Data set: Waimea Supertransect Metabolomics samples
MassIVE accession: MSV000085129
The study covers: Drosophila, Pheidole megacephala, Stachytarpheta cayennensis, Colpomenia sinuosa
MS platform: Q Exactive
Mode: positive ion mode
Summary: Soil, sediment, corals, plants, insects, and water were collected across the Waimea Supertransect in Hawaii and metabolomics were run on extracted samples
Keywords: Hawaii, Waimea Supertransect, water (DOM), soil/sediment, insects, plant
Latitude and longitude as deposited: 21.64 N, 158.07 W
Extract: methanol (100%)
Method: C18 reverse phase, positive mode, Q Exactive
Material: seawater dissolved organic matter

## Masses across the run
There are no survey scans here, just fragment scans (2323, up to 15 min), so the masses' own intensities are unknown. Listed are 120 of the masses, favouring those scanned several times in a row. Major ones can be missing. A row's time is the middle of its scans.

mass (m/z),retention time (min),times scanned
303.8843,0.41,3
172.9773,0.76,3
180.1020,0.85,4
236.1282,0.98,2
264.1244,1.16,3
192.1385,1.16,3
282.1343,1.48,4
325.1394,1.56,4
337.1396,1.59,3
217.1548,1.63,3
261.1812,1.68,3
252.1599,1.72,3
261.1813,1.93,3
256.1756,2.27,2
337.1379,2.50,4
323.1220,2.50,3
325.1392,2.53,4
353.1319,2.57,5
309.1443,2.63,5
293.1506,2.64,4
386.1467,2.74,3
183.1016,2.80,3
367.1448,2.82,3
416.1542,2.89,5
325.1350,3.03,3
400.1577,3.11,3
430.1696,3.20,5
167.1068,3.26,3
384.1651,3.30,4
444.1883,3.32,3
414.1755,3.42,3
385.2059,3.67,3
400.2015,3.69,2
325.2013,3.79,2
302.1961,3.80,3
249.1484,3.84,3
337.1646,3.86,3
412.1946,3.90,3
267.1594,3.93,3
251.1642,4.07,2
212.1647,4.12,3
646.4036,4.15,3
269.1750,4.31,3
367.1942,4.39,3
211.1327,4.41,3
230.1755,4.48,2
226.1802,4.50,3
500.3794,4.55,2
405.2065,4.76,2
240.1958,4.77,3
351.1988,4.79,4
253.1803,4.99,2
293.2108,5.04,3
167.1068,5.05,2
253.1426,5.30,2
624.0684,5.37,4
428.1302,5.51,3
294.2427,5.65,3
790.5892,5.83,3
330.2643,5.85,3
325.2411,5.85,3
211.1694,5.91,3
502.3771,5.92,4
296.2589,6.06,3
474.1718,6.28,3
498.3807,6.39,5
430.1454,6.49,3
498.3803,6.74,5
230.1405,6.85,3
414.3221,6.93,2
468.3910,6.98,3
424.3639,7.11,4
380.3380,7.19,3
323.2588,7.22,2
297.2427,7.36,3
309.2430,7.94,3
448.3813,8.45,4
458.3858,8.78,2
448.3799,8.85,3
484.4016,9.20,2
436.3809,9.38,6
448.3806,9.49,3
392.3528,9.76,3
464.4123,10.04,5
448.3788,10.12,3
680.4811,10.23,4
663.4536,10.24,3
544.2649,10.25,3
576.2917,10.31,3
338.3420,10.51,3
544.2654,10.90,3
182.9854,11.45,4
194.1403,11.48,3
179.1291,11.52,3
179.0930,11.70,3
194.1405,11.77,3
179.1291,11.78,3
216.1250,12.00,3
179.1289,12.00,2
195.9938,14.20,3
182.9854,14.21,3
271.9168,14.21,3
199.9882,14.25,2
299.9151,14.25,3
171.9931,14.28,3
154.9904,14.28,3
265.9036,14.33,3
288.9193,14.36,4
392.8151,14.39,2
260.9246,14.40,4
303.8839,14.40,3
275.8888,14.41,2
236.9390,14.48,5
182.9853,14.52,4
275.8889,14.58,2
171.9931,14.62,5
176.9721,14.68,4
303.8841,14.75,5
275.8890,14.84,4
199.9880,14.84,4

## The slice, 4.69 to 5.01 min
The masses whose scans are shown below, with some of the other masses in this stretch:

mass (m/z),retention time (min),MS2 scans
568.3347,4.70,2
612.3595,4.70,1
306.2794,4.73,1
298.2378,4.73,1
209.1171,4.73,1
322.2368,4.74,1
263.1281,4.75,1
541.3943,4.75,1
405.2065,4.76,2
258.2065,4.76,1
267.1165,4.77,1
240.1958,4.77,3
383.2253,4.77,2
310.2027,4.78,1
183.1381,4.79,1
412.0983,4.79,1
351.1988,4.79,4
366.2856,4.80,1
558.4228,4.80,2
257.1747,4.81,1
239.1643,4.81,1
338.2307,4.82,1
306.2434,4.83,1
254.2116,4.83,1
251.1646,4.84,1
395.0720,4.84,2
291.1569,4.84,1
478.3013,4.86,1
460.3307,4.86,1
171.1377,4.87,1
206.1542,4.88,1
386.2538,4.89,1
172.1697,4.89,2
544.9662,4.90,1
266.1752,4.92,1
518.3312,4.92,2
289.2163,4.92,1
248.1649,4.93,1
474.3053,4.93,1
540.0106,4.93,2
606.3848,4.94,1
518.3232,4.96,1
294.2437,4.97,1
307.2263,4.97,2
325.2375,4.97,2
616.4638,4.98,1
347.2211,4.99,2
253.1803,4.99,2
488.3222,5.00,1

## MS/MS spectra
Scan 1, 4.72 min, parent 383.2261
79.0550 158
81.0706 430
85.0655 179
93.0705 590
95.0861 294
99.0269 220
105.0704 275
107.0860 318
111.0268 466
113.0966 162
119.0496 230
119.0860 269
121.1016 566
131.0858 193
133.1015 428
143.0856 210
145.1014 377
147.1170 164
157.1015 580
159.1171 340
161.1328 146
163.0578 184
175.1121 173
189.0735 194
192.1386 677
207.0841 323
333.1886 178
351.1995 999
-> Low-mass fragments fit 161.1328 C12H17+, 159.1171 C12H15+, 157.1015 C12H13+, 147.1170 C11H15+, 145.1014 C11H13+, 143.0856 C11H11+, 133.1015 C10H13+, 131.0858 C10H11+, 121.1016 C9H13+, 119.0860 C9H11+, 113.0966 C7H13O+, 107.0860 C8H11+, 105.0704 C8H9+, 95.0861 C7H11+, 93.0705 C7H9+, 85.0655 C5H9O+, 81.0706 C6H9+, 79.0550 C6H7+. Formula: undetermined. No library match.

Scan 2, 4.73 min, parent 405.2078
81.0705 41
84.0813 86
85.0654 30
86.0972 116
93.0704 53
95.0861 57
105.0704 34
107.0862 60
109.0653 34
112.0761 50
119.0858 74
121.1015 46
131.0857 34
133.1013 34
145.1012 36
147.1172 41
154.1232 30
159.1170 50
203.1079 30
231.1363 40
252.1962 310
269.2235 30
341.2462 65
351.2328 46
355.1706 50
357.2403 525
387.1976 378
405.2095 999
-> Precursor loses H2O to 387.1976. Low-mass fragments fit 159.1170 C12H15+, 154.1232 C9H16NO+, 147.1172 C11H15+, 145.1012 C11H13+, 133.1013 C10H13+, 131.0857 C10H11+, 121.1015 C9H13+, 119.0858 C9H11+, 112.0761 C6H10NO+, 109.0653 C7H9O+, 107.0862 C8H11+, 105.0704 C8H9+, 95.0861 C7H11+, 93.0704 C7H9+, 86.0972 C5H12N+, 85.0654 C5H9O+, 84.0813 C5H10N+, 81.0705 C6H9+. Possible markers: 86.0972 (leucine or isoleucine immonium), 84.0813 (lysine or pipecolate immonium). Formula: undetermined. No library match.

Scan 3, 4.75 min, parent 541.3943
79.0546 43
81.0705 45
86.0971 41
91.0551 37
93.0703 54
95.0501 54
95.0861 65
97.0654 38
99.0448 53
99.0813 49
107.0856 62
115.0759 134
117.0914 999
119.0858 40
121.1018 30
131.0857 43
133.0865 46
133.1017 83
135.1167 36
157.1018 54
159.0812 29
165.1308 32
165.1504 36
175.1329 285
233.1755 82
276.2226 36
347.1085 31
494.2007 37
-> [M+H]+ of C27H56O10; best candidate, uncertain: PPG (9), CC(O)COC(C)COC(C)COC(C)COC(C)COC(C)COC(C)COC(C)COC(C)CO. Class: Organooxygen compounds.
Fragment ions:
- 79.0546 = C6H7+
- 81.0705 = C6H9+
- 93.0703 = C7H9+
- 95.0501 = C6H7O+
- 95.0861 = C7H11+
- 99.0448 = C5H7O2+
- 99.0813 = C6H11O+
- 107.0856 = C8H11+
- 115.0759 = C6H11O2+
- 117.0914 = C6H13O2+
- 131.0857 = C10H11+
- 133.0865 = C6H13O3+
- 133.1017 = C10H13+
- 157.1018 = C12H13+
- 175.1329 = C9H19O3+
- 233.1755 = C12H25O4+
Chance of each structure for C27H56O10 [M+H]+:
- PPG (9), CC(O)COC(C)COC(C)COC(C)COC(C)COC(C)COC(C)COC(C)COC(C)CO: 0.64
- something else: 0.36

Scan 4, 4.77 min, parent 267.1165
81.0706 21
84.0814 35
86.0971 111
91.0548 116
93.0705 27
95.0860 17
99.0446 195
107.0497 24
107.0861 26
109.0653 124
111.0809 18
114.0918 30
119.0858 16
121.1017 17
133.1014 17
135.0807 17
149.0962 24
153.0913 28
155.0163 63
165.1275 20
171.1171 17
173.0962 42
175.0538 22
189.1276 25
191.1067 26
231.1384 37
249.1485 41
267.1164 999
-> Candidate ion formulas, none certain: C13H19N2O2S+ 0.52. Top candidate: [M+H]+ of C13H18N2O2S. If C13H19N2O2S+: fragments: 191.1067 C12H15O2+, 189.1276 C13H17O+, 175.0538 C6H11N2O2S+, 173.0962 C12H13O+, 171.1171 C13H15+, 165.1275 C11H17O+, 155.0163 C7H7O2S+, 153.0913 C9H13O2+, 149.0962 C10H13O+, 135.0807 C9H11O+, 133.1014 C10H13+, 121.1017 C9H13+, 119.0858 C9H11+, 114.0918 C6H12NO+, 111.0809 C7H11O+, 109.0653 C7H9O+, 107.0861 C8H11+, 107.0497 C7H7O+, 99.0446 C5H7O2+, 95.0860 C7H11+, 93.0705 C7H9+, 91.0548 C7H7+, 86.0971 C5H12N+, 84.0814 C5H10N+, 81.0706 C6H9+. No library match.

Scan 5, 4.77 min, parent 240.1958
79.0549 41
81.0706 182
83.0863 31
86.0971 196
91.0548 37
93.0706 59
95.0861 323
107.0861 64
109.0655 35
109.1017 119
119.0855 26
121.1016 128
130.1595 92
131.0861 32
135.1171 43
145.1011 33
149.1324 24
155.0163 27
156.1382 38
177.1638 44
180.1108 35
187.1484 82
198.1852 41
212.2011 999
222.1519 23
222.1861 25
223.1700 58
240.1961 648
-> Ion formula probably C14H26NO2+.
Fragment ions:
- 79.0549 = C6H7+ (loss of C8H19NO2)
- 81.0706 = C6H9+ (loss of C8H17NO2)
- 86.0971 = C5H12N+ (loss of C9H14O2)
- 93.0706 = C7H9+ (loss of C7H17NO2)
- 95.0861 = C7H11+ (loss of C7H15NO2)
- 107.0861 = C8H11+ (loss of C6H15NO2)
- 109.1017 = C8H13+ (loss of C6H13NO2)
- 121.1016 = C9H13+ (loss of C5H13NO2)
- 130.1595 = C8H20N+ (loss of C6H6O2)
- 135.1171 = C10H15+ (loss of C4H11NO2)
- 177.1638 = C13H21+ (loss of CH5NO2)
- 187.1484 = C14H19+ (loss of 2 H2O + NH3)
- 198.1852 = C12H24NO+ (loss of C2H2O)
- 212.2011 = C13H26NO+ (loss of CO)
- 223.1700 = C14H23O2+ (loss of NH3)
- 240.1961 = C14H26NO2+ (precursor)

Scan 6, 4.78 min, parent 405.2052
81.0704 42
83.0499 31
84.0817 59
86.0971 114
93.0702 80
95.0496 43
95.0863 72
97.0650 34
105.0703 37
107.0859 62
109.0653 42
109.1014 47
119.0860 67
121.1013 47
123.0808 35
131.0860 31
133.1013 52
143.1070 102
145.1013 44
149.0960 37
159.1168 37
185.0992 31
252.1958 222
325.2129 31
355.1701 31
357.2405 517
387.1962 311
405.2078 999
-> Precursor loses H2O to 387.1962. Low-mass fragments fit 145.1013 C11H13+, 133.1013 C10H13+, 131.0860 C10H11+, 123.0808 C8H11O+, 121.1013 C9H13+, 119.0860 C9H11+, 109.1014 C8H13+, 109.0653 C7H9O+, 107.0859 C8H11+, 105.0703 C8H9+, 97.0650 C6H9O+, 95.0863 C7H11+, 95.0496 C6H7O+, 93.0702 C7H9+, 86.0971 C5H12N+, 84.0817 C5H10N+, 83.0499 C5H7O+, 81.0704 C6H9+. Possible markers: 86.0971 (leucine or isoleucine immonium). Formula: undetermined. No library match.

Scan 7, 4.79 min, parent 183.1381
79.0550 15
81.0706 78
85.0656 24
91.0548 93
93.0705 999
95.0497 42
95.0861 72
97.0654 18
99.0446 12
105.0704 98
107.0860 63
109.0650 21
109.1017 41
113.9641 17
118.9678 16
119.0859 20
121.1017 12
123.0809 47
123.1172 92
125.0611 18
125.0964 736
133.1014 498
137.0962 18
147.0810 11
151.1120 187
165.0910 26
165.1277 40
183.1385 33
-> The ion is C11H19O2+.
Fragment ions:
- 81.0706 = C6H9+ (loss of C5H10O2)
- 91.0548 = C7H7+
- 93.0705 = C7H9+ (loss of C4H10O2)
- 95.0497 = C6H7O+ (loss of C5H12O)
- 95.0861 = C7H11+ (loss of C4H8O2)
- 105.0704 = C8H9+
- 107.0860 = C8H11+ (loss of C3H8O2)
- 109.1017 = C8H13+ (loss of C3H6O2)
- 123.0809 = C8H11O+ (loss of C3H8O)
- 123.1172 = C9H15+ (loss of C2H4O2)
- 125.0964 = C8H13O+ (loss of C3H6O)
- 133.1014 = C10H13+
- 151.1120 = C10H15O+ (loss of CH4O)
- 183.1385 = C11H19O2+ (precursor)

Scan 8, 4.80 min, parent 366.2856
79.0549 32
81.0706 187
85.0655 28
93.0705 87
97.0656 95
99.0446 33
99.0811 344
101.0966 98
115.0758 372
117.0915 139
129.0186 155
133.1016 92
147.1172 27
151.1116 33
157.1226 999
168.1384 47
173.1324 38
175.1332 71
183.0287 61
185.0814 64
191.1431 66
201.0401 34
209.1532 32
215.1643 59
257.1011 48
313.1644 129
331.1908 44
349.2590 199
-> C18H40NO6+; most likely C18H36O6 as [M+NH4]+. No structure assigned.
Fragment ions:
- 81.0706 = C6H9+
- 93.0705 = C7H9+
- 97.0656 = C6H9O+
- 99.0811 = C6H11O+
- 101.0966 = C6H13O+
- 115.0758 = C6H11O2+
- 117.0915 = C6H13O2+
- 129.0186 = C5H5O4+
- 133.1016 = C10H13+
- 157.1226 = C9H17O2+
- 168.1384 = C10H18NO+
- 175.1332 = C9H19O3+ (loss of C9H21NO3)
- 185.0814 = C9H13O4+
- 191.1431 = C13H19O+
- 349.2590 = C18H37O6+ (loss of NH3)
Chance of each structure for C18H36O6 [M+NH4]+:
- CC1COC(C)COC(C)COC(C)COC(C)COC(C)CO1: 0.07
- 1,5,9,13,17,21-hexaoxacyclotetracosane, C1COCCCOCCCOCCCOCCCOCCCOC1: 0.04
- C=CCOCC(C)OCC(C)OCC(C)OCC(C)OCC(C)O: 0.04
- something else: 0.85

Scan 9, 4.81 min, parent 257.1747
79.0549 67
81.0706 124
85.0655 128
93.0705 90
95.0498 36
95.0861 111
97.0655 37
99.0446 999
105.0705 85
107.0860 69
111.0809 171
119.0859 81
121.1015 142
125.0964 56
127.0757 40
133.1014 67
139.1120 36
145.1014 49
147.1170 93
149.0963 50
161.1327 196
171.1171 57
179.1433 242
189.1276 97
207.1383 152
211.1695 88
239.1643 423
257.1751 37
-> C14H25O4+; most likely C14H24O4 as [M+H]+. No structure assigned.
Fragment ions:
- 79.0549 = C6H7+ (loss of C8H18O4)
- 81.0706 = C6H9+ (loss of C8H16O4)
- 85.0655 = C5H9O+ (loss of C9H16O3)
- 93.0705 = C7H9+ (loss of C7H16O4)
- 95.0861 = C7H11+ (loss of C7H14O4)
- 99.0446 = C5H7O2+ (loss of C9H18O2)
- 105.0705 = C8H9+
- 107.0860 = C8H11+ (loss of C6H14O4)
- 111.0809 = C7H11O+ (loss of C7H14O3)
- 119.0859 = C9H11+
- 121.1015 = C9H13+ (loss of C5H12O4)
- 125.0964 = C8H13O+ (loss of C6H12O3)
- 133.1014 = C10H13+
- 145.1014 = C11H13+
- 147.1170 = C11H15+
- 161.1327 = C12H17+
- 171.1171 = C13H15+
- 179.1433 = C12H19O+ (loss of C2H6O3)
- 189.1276 = C13H17O+
- 207.1383 = C13H19O2+
- 211.1695 = C13H23O2+ (loss of CH2O2)
- 239.1643 = C14H23O3+ (loss of H2O)
- 257.1751 = C14H25O4+ (precursor)

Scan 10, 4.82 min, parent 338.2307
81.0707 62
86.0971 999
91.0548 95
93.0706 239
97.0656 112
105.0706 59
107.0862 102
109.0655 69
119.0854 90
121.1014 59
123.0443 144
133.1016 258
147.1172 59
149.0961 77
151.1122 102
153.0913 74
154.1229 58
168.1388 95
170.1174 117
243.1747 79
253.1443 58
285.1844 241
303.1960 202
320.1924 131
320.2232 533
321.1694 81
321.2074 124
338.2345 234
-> Low-mass fragments fit 168.1388 C10H18NO+, 133.1016 C10H13+, 121.1014 C9H13+, 119.0854 C9H11+, 109.0655 C7H9O+, 107.0862 C8H11+, 105.0706 C8H9+, 97.0656 C6H9O+, 93.0706 C7H9+, 91.0548 C7H7+, 86.0971 C5H12N+, 81.0707 C6H9+. Possible markers: 86.0971 (leucine or isoleucine immonium). Formula: undetermined. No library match.

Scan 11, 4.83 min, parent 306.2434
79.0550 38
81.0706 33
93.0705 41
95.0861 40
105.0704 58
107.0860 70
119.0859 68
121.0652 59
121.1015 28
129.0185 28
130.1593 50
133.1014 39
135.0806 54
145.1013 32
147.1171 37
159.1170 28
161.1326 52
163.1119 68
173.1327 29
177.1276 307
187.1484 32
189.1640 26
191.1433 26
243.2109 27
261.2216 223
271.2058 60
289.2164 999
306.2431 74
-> The ion is C19H32NO2+.
Fragment ions:
- 93.0705 = C7H9+
- 105.0704 = C8H9+
- 107.0860 = C8H11+ (loss of C11H21NO2)
- 119.0859 = C9H11+ (loss of C10H21NO2)
- 121.0652 = C8H9O+ (loss of C11H23NO)
- 130.1593 = C8H20N+ (loss of C11H12O2)
- 135.0806 = C9H11O+ (loss of C10H21NO)
- 161.1326 = C12H17+ (loss of C7H15NO2)
- 163.1119 = C11H15O+ (loss of C8H17NO)
- 177.1276 = C12H17O+ (loss of C7H15NO)
- 261.2216 = C18H29O+ (loss of CH3NO)
- 271.2058 = C19H27O+ (loss of H2O + NH3)
- 289.2164 = C19H29O2+ (loss of NH3)
- 306.2431 = C19H32NO2+ (precursor)

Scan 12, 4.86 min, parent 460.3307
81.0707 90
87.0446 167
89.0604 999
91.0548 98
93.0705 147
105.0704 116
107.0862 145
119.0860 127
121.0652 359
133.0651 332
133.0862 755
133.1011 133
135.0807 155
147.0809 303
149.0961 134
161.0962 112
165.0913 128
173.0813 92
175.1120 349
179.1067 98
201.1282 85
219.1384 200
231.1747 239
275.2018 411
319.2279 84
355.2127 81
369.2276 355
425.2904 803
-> Low-mass fragments fit 133.0862 C6H13O3+, 121.0652 C8H9O+, 119.0860 C9H11+, 107.0862 C8H11+, 105.0704 C8H9+, 93.0705 C7H9+, 91.0548 C7H7+, 89.0604 C4H9O2+, 87.0446 C4H7O2+, 81.0707 C6H9+. Possible markers: 133.0862 (polyethylene glycol unit), 89.0604 (polyethylene glycol unit). Formula: undetermined. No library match.

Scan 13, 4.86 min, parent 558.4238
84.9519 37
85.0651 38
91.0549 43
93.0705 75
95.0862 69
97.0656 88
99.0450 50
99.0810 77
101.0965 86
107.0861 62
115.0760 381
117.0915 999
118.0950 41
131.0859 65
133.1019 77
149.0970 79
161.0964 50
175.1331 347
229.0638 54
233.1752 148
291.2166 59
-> Comes out with scan 3, and the two masses fit one molecule, C27H56O10, as [M+H]+ there and [M+NH4]+ here. [M+NH4]+ of C27H56O10; best candidate, uncertain: PPG (9), CC(O)COC(C)COC(C)COC(C)COC(C)COC(C)COC(C)COC(C)COC(C)CO. Class: Organooxygen compounds.
Fragment ions:
- 91.0549 = C7H7+
- 93.0705 = C7H9+
- 95.0862 = C7H11+
- 97.0656 = C6H9O+
- 99.0450 = C5H7O2+
- 99.0810 = C6H11O+
- 101.0965 = C6H13O+
- 107.0861 = C8H11+
- 115.0760 = C6H11O2+
- 117.0915 = C6H13O2+
- 131.0859 = C10H11+
- 133.1019 = C10H13+
- 149.0970 = C10H13O+
- 161.0964 = C11H13O+
- 175.1331 = C9H19O3+
- 233.1752 = C12H25O4+
Chance of each structure for C27H56O10 [M+NH4]+:
- PPG (9), CC(O)COC(C)COC(C)COC(C)COC(C)COC(C)COC(C)COC(C)COC(C)CO: 0.54
- something else: 0.46

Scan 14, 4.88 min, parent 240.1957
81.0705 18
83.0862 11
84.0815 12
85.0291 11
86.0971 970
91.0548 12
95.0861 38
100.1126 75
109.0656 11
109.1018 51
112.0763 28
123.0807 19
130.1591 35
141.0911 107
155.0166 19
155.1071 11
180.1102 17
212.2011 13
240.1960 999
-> C14H26NO2+; most likely C14H25NO2 as [M+H]+. No structure assigned.
Fragment ions:
- 86.0971 = C5H12N+ (loss of C9H14O2)
- 100.1126 = C6H14N+ (loss of C8H12O2)
- 109.1018 = C8H13+ (loss of C6H13NO2)
- 141.0911 = C8H13O2+ (loss of C6H13N)
- 240.1960 = C14H26NO2+ (precursor)

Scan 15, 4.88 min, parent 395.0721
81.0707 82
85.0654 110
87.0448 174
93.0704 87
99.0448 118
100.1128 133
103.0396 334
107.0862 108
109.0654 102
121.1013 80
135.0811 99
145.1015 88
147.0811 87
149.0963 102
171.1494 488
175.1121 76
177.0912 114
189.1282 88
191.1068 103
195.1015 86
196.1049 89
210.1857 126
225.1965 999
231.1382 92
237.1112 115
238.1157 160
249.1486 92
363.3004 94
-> Low-mass fragments fit 145.1015 C11H13+, 135.0811 C9H11O+, 121.1013 C9H13+, 109.0654 C7H9O+, 107.0862 C8H11+, 103.0396 C4H7O3+, 100.1128 C6H14N+, 99.0448 C5H7O2+, 93.0704 C7H9+, 87.0448 C4H7O2+, 85.0654 C5H9O+, 81.0707 C6H9+. Formula: undetermined. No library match.

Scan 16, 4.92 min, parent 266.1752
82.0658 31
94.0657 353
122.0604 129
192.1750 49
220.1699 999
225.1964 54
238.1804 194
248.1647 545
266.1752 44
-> C15H24NO3+; most likely C15H23NO3 as [M+H]+. No structure assigned.
Fragment ions:
- 94.0657 = C6H8N+ (loss of C9H16O3)
- 122.0604 = C7H8NO+ (loss of C8H16O2)
- 192.1750 = C13H22N+ (loss of C2H2O3)
- 220.1699 = C14H22NO+ (loss of CH2O2)
- 238.1804 = C14H24NO2+ (loss of CO)
- 248.1647 = C15H22NO2+ (loss of H2O)
- 266.1752 = C15H24NO3+ (precursor)

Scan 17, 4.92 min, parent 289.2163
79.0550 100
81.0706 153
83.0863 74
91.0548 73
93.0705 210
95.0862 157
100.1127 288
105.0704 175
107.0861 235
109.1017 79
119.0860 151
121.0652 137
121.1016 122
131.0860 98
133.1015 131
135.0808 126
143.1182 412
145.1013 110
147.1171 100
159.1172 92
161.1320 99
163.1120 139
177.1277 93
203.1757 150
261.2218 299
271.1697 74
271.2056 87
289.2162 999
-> The ion is C19H29O2+.
Fragment ions:
- 79.0550 = C6H7+
- 81.0706 = C6H9+
- 83.0863 = C6H11+
- 91.0548 = C7H7+ (loss of C12H22O2)
- 93.0705 = C7H9+ (loss of C12H20O2)
- 95.0862 = C7H11+ (loss of C12H18O2)
- 105.0704 = C8H9+ (loss of C11H20O2)
- 107.0861 = C8H11+ (loss of C11H18O2)
- 109.1017 = C8H13+ (loss of C11H16O2)
- 119.0860 = C9H11+ (loss of C10H18O2)
- 121.0652 = C8H9O+ (loss of C11H20O)
- 121.1016 = C9H13+ (loss of C10H16O2)
- 131.0860 = C10H11+ (loss of C9H18O2)
- 133.1015 = C10H13+ (loss of C9H16O2)
- 135.0808 = C9H11O+ (loss of C10H18O)
- 145.1013 = C11H13+ (loss of C8H16O2)
- 147.1171 = C11H15+ (loss of C8H14O2)
- 159.1172 = C12H15+ (loss of C7H14O2)
- 163.1120 = C11H15O+ (loss of C8H14O)
- 177.1277 = C12H17O+ (loss of C7H12O)
- 261.2218 = C18H29O+ (loss of CO)
- 289.2162 = C19H29O2+ (precursor)

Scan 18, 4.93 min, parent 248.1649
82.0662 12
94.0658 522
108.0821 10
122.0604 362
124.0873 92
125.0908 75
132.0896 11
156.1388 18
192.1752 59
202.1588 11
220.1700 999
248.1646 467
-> Appears at about the same time as scan 16, and the two masses fit one molecule, C15H23NO3, as [M+H]+ there and [M+H-H2O]+ here. So this ion is probably C15H22NO2+.
Fragment ions:
- 94.0658 = C6H8N+ (loss of C9H14O2)
- 122.0604 = C7H8NO+ (loss of C8H14O)
- 192.1752 = C13H22N+ (loss of C2O2)
- 220.1700 = C14H22NO+ (loss of CO)
- 248.1646 = C15H22NO2+ (precursor)

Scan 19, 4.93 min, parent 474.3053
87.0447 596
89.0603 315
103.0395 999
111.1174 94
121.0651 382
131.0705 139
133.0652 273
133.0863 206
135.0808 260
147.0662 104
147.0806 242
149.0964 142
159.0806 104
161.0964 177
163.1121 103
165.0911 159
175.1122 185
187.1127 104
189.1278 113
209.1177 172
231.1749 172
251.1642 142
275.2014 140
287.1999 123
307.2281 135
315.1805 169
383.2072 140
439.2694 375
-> C24H44NO8+; most likely C24H40O8 as [M+NH4]+. No structure assigned. Class: Benzene and substituted derivatives.
Fragment ions:
- 87.0447 = C4H7O2+
- 89.0603 = C4H9O2+
- 103.0395 = C4H7O3+
- 111.1174 = C8H15+
- 121.0651 = C8H9O+
- 131.0705 = C6H11O3+
- 133.0652 = C9H9O+
- 133.0863 = C6H13O3+
- 135.0808 = C9H11O+
- 147.0662 = C6H11O4+
- 147.0806 = C10H11O+
- 149.0964 = C10H13O+
- 159.0806 = C11H11O+
- 161.0964 = C11H13O+
- 163.1121 = C11H15O+
- 165.0911 = C10H13O2+
- 175.1122 = C12H15O+
- 187.1127 = C13H15O+
- 189.1278 = C13H17O+
- 209.1177 = C12H17O3+
- 231.1749 = C16H23O+
- 307.2281 = C19H31O3+ (loss of C5H13NO5)
- 315.1805 = C16H27O6+ (loss of C8H17NO2)
- 439.2694 = C24H39O7+ (loss of H2O + NH3)

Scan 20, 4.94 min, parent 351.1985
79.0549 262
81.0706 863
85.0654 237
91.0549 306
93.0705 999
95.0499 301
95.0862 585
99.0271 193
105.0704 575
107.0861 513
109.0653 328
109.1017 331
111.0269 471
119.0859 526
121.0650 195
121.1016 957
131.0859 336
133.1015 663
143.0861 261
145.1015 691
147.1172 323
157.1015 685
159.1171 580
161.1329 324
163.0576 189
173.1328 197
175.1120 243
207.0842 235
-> Precursor ion composition C20H31O3S+; no structure assigned.
Fragment ions:
- 79.0549 = C6H7+
- 81.0706 = C6H9+
- 85.0654 = C5H9O+
- 91.0549 = C7H7+
- 93.0705 = C7H9+
- 95.0499 = C6H7O+
- 95.0862 = C7H11+
- 99.0271 = C5H7S+
- 105.0704 = C8H9+
- 107.0861 = C8H11+
- 109.0653 = C7H9O+
- 109.1017 = C8H13+
- 111.0269 = C6H7S+
- 119.0859 = C9H11+
- 121.0650 = C8H9O+
- 121.1016 = C9H13+
- 131.0859 = C10H11+
- 133.1015 = C10H13+
- 143.0861 = C11H11+
- 145.1015 = C11H13+
- 147.1172 = C11H15+
- 157.1015 = C12H13+ (loss of C8H18O3S)
- 159.1171 = C12H15+ (loss of C8H16O3S)
- 161.1329 = C12H17+ (loss of C8H14O3S)
- 163.0576 = C10H11S+ (loss of C10H20O3)
- 173.1328 = C13H17+ (loss of C7H14O3S)
- 175.1120 = C12H15O+ (loss of C8H16O2S)
- 207.0842 = C12H15OS+ (loss of C8H16O2)

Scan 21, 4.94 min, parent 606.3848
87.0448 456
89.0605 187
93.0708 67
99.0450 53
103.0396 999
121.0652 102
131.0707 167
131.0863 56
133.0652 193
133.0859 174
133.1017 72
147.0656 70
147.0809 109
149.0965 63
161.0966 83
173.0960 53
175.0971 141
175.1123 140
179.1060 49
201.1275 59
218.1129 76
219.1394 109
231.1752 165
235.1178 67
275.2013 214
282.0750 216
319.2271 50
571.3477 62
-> C30H56NO11+; most likely C30H52O11 as [M+NH4]+. No structure assigned. Class: Benzene and substituted derivatives.
Fragment ions:
- 87.0448 = C4H7O2+
- 89.0605 = C4H9O2+
- 93.0708 = C7H9+
- 99.0450 = C5H7O2+
- 103.0396 = C4H7O3+
- 121.0652 = C8H9O+
- 131.0707 = C6H11O3+
- 131.0863 = C10H11+
- 133.0652 = C9H9O+
- 133.0859 = C6H13O3+
- 133.1017 = C10H13+
- 147.0656 = C6H11O4+
- 147.0809 = C10H11O+
- 149.0965 = C10H13O+
- 161.0966 = C11H13O+
- 173.0960 = C12H13O+
- 175.0971 = C8H15O4+
- 175.1123 = C12H15O+
- 201.1275 = C14H17O+
- 219.1394 = C14H19O2+
- 231.1752 = C16H23O+
- 235.1178 = C10H19O6+
- 275.2013 = C18H27O2+
- 282.0750 = C13H14O7+•
- 319.2271 = C20H31O3+

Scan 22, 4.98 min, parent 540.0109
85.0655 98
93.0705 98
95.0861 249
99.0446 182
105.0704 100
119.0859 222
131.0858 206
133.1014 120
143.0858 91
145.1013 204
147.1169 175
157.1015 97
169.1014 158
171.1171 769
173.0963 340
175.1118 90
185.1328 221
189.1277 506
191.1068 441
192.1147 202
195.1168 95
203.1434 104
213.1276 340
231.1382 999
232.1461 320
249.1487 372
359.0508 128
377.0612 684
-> Low-mass fragments fit 171.1171 C13H15+, 169.1014 C13H13+, 157.1015 C12H13+, 147.1169 C11H15+, 145.1013 C11H13+, 143.0858 C11H11+, 133.1014 C10H13+, 131.0858 C10H11+, 119.0859 C9H11+, 105.0704 C8H9+, 99.0446 C5H7O2+, 95.0861 C7H11+, 93.0705 C7H9+, 85.0655 C5H9O+. Formula: undetermined. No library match.

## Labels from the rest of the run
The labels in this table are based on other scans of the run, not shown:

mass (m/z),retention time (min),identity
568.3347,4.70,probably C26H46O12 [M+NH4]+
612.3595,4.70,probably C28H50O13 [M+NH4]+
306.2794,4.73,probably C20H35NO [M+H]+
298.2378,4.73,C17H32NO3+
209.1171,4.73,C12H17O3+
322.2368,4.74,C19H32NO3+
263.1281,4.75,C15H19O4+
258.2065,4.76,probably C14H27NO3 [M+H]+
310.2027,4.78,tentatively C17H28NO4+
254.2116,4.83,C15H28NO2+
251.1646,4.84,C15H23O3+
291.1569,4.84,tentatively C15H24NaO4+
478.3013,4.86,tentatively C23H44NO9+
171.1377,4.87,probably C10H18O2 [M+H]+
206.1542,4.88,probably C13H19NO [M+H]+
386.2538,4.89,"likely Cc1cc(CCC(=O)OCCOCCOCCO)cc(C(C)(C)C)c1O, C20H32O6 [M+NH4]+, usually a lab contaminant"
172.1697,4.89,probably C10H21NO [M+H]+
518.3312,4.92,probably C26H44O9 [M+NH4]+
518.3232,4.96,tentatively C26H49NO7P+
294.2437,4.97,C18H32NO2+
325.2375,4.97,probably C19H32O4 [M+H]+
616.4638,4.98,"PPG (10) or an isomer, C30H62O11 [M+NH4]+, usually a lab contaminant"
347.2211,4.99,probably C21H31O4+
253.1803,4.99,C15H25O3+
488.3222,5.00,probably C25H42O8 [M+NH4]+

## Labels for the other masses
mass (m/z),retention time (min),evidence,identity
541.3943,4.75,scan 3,"tentatively PPG (9), C27H56O10 [M+H]+, usually a lab contaminant"
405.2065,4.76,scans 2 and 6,unknown
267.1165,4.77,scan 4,unknown
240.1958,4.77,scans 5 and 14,probably C14H25NO2 [M+H]+
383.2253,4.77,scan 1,unknown
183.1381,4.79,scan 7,C11H19O2+
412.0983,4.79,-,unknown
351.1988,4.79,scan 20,C20H31O3S+
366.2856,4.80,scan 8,probably C18H36O6 [M+NH4]+
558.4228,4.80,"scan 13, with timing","probably [M+NH4]+ of the molecule that gives 541.3943 (tentatively PPG (9)), usually a lab contaminant"
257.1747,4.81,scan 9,probably C14H24O4 [M+H]+
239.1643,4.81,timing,probably [M+H-H2O]+ of the molecule that gives 257.1747 (C14H24O4)
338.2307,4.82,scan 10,unknown
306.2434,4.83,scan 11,C19H32NO2+
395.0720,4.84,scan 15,unknown
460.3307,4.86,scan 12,unknown
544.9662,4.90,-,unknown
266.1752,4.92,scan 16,probably C15H23NO3 [M+H]+
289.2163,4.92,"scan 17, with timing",probably [M+H-2H2O]+ of the molecule that gives 325.2375 (C19H32O4)
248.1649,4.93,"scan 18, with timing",probably [M+H-H2O]+ of the molecule that gives 266.1752 (C15H23NO3)
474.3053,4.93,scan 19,probably C24H40O8 [M+NH4]+
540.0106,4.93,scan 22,unknown
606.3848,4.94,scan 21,probably C30H52O11 [M+NH4]+
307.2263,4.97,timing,probably [M+H-H2O]+ of the molecule that gives 325.2375 (C19H32O4)

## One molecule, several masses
- At 4.75 min, 2 masses probably come from one molecule, tentatively PPG (9) (C27H56O10), usually a lab contaminant: 541.3943 [M+H]+ and 558.4228 [M+NH4]+.
- At 4.81 min, 2 masses probably come from one molecule, C14H24O4: 257.1747 [M+H]+ and 239.1643 [M+H-H2O]+.
- At 4.92 min, 2 masses probably come from one molecule, C15H23NO3: 266.1752 [M+H]+ and 248.1649 [M+H-H2O]+.
- At 4.97 min, 3 masses probably come from one molecule, C19H32O4: 325.2375 [M+H]+, 307.2263 [M+H-H2O]+ and 289.2163 [M+H-2H2O]+.